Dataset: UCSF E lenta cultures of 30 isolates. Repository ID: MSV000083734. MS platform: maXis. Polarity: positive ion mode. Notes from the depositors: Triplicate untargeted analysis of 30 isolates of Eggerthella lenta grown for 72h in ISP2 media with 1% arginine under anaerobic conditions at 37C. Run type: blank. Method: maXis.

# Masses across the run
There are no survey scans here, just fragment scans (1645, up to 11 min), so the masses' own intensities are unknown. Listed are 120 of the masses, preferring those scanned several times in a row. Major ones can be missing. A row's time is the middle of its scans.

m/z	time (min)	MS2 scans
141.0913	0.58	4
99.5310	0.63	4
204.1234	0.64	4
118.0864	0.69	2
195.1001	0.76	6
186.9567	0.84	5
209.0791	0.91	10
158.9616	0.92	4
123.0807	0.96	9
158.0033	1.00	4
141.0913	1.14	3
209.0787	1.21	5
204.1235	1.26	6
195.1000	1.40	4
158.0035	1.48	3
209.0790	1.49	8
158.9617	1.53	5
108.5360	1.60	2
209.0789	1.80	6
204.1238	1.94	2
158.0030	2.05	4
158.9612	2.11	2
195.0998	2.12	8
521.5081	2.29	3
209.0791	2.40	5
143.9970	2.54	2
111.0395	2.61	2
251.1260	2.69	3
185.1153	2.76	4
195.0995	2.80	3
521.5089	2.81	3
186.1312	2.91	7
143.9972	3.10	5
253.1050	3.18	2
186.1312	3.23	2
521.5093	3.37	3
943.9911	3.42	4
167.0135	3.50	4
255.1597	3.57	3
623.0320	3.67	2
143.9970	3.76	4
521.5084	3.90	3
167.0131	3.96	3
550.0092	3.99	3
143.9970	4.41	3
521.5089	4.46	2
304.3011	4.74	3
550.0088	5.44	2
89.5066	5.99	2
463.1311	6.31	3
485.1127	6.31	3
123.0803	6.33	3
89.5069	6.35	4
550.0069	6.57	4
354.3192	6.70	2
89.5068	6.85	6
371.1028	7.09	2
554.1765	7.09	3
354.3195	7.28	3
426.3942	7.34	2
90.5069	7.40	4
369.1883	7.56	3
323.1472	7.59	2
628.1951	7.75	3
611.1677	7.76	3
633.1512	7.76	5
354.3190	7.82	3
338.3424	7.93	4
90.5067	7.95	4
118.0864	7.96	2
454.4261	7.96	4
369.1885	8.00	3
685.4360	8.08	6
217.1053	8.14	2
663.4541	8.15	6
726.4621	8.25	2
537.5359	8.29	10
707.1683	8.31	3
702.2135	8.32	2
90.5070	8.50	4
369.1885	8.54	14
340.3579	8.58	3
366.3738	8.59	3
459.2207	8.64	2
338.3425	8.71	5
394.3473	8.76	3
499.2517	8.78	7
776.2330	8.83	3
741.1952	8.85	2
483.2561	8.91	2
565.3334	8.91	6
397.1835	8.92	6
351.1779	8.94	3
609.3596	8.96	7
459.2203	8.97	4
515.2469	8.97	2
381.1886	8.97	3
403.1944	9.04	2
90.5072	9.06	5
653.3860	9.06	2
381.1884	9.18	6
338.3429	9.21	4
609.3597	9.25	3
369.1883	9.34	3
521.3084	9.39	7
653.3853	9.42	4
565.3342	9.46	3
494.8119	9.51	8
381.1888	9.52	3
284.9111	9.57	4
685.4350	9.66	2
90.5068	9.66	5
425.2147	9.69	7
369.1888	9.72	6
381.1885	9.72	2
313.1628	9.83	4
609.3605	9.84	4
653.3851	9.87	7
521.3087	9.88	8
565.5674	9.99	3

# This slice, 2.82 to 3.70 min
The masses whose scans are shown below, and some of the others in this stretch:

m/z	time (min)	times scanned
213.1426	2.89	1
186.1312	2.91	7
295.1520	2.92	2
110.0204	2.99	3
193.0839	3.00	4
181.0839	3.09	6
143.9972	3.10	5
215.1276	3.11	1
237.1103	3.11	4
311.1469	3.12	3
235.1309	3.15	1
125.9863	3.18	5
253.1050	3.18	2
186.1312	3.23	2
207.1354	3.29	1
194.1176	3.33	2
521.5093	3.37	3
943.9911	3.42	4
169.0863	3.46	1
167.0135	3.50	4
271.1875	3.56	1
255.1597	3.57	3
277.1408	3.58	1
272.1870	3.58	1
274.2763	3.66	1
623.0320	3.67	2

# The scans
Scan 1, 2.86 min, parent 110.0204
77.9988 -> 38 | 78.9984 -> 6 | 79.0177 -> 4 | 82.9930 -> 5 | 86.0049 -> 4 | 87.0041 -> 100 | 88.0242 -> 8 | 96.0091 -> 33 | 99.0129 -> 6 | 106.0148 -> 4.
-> Likely inorganic or metal-containing ion. Estimated probability 0.81.

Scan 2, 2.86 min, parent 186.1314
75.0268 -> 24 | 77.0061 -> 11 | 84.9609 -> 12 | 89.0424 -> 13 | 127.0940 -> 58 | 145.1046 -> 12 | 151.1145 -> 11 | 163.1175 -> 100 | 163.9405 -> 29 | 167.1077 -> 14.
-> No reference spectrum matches. Formula: undetermined.

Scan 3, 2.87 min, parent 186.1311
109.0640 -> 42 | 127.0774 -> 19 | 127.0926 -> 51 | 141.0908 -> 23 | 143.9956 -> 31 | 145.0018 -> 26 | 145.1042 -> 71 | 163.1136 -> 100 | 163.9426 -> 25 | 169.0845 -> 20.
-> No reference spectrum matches. Formula: undetermined.

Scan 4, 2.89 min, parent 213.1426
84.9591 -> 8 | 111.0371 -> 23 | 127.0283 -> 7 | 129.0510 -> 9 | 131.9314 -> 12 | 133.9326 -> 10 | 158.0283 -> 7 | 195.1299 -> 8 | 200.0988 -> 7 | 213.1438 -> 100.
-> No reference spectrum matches. Formula: undetermined.

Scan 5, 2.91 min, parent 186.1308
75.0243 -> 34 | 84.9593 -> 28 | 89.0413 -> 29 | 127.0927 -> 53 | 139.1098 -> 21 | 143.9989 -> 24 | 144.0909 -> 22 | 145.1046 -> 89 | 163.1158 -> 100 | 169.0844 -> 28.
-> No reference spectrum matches. Formula: undetermined.

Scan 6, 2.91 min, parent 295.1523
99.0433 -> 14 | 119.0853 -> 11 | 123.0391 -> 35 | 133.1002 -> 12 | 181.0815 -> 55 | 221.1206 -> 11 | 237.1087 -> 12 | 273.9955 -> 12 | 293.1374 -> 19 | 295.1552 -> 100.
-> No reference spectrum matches. Formula: undetermined. Losses from the precursor: C6H10O5 to 133.1002. Small ions: 119.0853 C9H11+.

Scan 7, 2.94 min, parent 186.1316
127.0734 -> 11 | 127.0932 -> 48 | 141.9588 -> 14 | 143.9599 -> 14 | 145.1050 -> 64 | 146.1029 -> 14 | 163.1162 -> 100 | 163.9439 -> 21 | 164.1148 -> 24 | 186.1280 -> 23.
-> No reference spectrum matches. Formula: undetermined.

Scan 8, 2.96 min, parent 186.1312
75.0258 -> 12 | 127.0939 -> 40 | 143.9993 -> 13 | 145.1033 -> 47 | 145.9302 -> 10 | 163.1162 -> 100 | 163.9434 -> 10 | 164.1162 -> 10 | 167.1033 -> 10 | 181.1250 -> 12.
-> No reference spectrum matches. Formula: undetermined.

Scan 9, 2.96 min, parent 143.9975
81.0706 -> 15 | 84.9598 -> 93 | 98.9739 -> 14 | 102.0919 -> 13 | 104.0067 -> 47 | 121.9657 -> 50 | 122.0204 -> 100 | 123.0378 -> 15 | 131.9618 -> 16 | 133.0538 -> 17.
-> Likely inorganic or metal-containing ion. This scan alone may not settle the call. Estimated probability 0.78.

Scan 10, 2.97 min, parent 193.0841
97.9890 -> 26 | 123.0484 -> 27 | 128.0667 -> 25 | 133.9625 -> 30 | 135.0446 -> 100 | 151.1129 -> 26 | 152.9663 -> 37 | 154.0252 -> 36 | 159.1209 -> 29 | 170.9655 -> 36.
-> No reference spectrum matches. Formula: undetermined.

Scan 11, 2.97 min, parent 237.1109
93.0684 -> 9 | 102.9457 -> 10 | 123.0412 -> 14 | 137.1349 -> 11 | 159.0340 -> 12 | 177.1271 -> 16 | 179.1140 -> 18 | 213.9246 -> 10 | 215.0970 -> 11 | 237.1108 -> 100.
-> Ion formula probably C11H18NaO4+. This scan alone may not settle the call.

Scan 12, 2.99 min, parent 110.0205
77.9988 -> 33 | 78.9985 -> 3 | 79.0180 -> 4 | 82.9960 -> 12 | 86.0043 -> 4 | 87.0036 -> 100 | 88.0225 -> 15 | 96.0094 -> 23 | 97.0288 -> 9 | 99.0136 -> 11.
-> Likely inorganic or metal-containing ion. Estimated probability 0.81.

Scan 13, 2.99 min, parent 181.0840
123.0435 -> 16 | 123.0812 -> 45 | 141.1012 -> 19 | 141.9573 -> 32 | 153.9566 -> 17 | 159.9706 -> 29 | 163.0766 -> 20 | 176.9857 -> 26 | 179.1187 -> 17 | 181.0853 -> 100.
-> Ion formula probably C8H14NaO3+.

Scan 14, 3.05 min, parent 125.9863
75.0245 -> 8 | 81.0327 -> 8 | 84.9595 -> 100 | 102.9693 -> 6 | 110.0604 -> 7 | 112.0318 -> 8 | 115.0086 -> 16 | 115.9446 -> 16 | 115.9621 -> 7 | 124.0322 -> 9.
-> Likely inorganic or metal-containing ion. This scan alone may not settle the call. Estimated probability 0.75.

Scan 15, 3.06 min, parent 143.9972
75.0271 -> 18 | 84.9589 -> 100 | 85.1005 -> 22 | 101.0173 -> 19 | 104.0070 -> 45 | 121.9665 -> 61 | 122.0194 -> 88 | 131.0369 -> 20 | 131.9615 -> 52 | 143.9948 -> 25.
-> Likely inorganic or metal-containing ion. This scan alone may not settle the call. Estimated probability 0.78.

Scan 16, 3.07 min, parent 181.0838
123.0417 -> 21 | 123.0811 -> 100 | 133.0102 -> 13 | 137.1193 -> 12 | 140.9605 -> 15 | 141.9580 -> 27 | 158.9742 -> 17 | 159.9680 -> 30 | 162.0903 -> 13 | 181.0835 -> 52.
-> Ion formula probably C8H14NaO3+. This spectrum alone may not be enough to confirm it. Some main peaks are unassigned, so the spectrum may be mixed.

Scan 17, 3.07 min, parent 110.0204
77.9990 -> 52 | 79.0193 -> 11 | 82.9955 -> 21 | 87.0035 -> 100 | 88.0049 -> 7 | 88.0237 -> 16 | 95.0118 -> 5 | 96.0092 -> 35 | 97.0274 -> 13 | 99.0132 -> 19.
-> Likely inorganic or metal-containing ion. Estimated probability 0.81.

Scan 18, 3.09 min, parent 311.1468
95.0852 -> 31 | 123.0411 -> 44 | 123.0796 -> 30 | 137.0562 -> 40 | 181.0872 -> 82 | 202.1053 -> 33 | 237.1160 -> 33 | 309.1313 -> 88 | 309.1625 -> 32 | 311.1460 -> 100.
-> Ion formula probably C14H24NaO6+. This scan alone may not settle the call.

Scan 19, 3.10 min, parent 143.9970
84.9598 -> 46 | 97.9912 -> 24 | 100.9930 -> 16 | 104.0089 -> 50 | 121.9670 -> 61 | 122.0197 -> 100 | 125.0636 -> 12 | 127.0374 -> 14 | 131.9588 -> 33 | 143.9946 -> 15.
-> Likely inorganic or metal-containing ion. This scan alone may not settle the call. Estimated probability 0.78.

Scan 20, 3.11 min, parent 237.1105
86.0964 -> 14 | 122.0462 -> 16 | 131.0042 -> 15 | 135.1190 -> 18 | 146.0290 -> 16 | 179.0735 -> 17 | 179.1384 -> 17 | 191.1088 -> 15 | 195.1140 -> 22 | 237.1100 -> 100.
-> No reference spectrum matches. Formula: undetermined. Small ions: 86.0964 C5H12N+. Often a marker: 86.0964 (leucine or isoleucine immonium); isomers are possible.

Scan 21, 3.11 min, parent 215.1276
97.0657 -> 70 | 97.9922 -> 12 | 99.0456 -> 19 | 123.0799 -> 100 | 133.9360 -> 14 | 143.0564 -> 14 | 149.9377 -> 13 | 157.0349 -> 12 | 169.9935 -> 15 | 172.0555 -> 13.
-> Ion formula probably C11H19O4+. Estimated probability 0.59.
Peaks: 123.0799: C8H11O+ loss of C3H8O3; 97.0657: C6H9O+

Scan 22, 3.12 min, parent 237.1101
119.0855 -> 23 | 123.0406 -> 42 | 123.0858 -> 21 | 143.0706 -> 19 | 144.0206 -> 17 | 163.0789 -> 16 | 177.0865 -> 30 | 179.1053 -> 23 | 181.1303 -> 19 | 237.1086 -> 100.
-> Ion formula probably C11H18NaO4+. This scan alone may not settle the call. Some main peaks are unassigned, so the spectrum may be mixed.

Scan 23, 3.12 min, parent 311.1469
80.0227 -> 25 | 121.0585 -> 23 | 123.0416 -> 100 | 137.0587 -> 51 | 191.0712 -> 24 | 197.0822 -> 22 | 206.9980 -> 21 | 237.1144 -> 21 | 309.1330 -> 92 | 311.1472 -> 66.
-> Ion formula probably C14H24NaO6+. This scan alone may not settle the call.

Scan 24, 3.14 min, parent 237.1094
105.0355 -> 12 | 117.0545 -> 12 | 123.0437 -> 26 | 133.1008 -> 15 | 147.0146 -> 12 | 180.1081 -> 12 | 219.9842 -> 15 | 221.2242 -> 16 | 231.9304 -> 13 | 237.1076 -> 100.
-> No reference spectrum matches. Formula: undetermined. Small ions: 117.0545 C5H9O3+.

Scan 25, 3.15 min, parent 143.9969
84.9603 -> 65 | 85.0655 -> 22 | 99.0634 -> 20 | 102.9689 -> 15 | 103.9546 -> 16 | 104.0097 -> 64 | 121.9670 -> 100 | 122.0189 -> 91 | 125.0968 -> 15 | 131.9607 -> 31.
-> Likely inorganic or metal-containing ion. Estimated probability 0.80.

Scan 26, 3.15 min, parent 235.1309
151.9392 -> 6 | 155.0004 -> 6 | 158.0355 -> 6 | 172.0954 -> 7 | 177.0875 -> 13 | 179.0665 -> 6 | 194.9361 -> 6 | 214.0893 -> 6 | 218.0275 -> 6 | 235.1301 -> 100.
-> Ion formula C12H20NaO3+; adduct and structure open. Another ion of the same compound would help confirm this.

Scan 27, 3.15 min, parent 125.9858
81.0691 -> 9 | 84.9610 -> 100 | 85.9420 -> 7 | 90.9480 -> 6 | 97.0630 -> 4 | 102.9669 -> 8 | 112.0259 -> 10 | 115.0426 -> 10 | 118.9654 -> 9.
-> Reads as calcium adduct ion (CaC3H4NO2+). Estimated probability 0.65.

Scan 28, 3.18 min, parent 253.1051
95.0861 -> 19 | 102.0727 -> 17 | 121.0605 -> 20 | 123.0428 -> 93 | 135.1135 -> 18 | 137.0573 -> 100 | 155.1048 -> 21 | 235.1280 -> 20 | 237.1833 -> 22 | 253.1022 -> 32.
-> Ion formula probably C11H18NaO5+. This spectrum alone may not be enough to confirm it.

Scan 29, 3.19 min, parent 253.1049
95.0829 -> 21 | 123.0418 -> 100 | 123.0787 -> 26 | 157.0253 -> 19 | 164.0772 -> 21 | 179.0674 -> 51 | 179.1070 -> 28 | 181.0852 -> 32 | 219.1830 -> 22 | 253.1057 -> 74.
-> Ion formula probably C11H18NaO5+.

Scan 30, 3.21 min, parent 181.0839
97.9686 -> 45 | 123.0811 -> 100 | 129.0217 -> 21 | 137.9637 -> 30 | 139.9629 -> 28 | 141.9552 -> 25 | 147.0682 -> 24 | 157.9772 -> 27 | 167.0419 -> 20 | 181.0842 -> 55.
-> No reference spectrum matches. Formula: undetermined.

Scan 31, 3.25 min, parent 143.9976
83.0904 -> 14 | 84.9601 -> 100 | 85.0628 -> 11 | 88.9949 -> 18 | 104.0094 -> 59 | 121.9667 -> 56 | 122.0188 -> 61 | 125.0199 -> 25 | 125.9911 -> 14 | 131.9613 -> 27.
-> Likely inorganic or metal-containing ion. This scan alone may not settle the call. Estimated probability 0.78.

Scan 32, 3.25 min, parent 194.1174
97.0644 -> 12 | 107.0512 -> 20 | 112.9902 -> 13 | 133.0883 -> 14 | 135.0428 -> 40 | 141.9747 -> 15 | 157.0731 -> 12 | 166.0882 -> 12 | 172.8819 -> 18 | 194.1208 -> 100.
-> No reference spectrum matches. Formula: undetermined. Losses from the precursor: C3H9N to 135.0428.

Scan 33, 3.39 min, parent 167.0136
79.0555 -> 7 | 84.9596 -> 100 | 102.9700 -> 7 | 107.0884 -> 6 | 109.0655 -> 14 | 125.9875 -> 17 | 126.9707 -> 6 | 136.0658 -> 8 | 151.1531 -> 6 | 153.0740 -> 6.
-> Reads as calcium adduct ion (CaC5H7N2O2+). Estimated probability 0.76.

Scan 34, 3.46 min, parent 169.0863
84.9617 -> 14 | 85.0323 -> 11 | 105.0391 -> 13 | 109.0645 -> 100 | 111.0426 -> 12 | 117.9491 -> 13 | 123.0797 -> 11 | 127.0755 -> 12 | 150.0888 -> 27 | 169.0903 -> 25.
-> Likely formula C9H12O3 ([M+H]+, ion C9H13O3+).

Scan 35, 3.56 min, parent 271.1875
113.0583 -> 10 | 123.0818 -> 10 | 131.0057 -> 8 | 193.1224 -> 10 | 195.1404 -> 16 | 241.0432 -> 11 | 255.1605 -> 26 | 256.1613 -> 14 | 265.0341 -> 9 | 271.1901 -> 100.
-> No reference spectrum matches. Formula: undetermined.

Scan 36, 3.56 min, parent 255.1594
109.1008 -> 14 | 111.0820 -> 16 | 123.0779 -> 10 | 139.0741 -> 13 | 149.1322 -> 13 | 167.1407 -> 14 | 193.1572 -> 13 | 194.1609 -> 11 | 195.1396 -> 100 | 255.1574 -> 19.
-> Ion formula probably C14H23O4+. Estimated probability 0.57.
Peaks: 255.1574: C14H23O4+ precursor; 195.1396: C12H19O2+ loss of C2H4O2; 149.1322: C11H17+; 109.1008: C8H13+

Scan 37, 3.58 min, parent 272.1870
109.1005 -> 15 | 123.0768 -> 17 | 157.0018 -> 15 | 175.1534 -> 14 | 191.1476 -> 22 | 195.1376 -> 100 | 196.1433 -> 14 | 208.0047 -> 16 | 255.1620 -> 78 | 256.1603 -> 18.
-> Ion formula probably C14H26NO4+.

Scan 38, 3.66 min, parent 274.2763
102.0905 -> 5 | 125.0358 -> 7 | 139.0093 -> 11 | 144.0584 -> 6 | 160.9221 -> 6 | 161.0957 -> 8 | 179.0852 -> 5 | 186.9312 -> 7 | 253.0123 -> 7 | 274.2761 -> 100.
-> Ion formula probably C16H36NO2+. This scan alone may not settle the call.

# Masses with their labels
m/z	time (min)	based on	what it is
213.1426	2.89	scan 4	unlabelled
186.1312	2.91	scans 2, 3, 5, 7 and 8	unlabelled
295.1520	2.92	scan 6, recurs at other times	unlabelled (perhaps background, or a peak's tail)
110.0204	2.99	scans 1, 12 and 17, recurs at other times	probably an inorganic or metal-containing ion (perhaps background, or a peak's tail)
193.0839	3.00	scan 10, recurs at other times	unlabelled (perhaps background, or a peak's tail)
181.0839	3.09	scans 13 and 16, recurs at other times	tentatively C8H14NaO3+ (perhaps background, or a peak's tail)
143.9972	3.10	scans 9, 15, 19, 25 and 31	probably an inorganic or metal-containing ion
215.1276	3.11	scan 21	tentatively C11H19O4+
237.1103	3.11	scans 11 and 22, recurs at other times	tentatively C11H18NaO4+ (perhaps background, or a peak's tail)
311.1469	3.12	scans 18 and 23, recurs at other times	tentatively C14H24NaO6+ (perhaps background, or a peak's tail)
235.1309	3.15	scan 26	probably C12H20NaO3+
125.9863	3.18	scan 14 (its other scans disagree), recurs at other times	probably an inorganic or metal-containing ion (perhaps background, or a peak's tail)
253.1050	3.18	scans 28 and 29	tentatively C11H18NaO5+
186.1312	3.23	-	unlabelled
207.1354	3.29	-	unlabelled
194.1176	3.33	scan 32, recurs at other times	unlabelled (perhaps background, or a peak's tail)
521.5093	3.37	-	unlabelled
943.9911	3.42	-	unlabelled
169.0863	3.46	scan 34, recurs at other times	probably C9H12O3 [M+H]+ (perhaps background, or a peak's tail)
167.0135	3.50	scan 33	probably a calcium adduct ion
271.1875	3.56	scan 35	unlabelled
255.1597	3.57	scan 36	tentatively C14H23O4+
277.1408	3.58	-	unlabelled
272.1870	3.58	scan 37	tentatively C14H26NO4+
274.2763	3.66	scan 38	tentatively C16H36NO2+
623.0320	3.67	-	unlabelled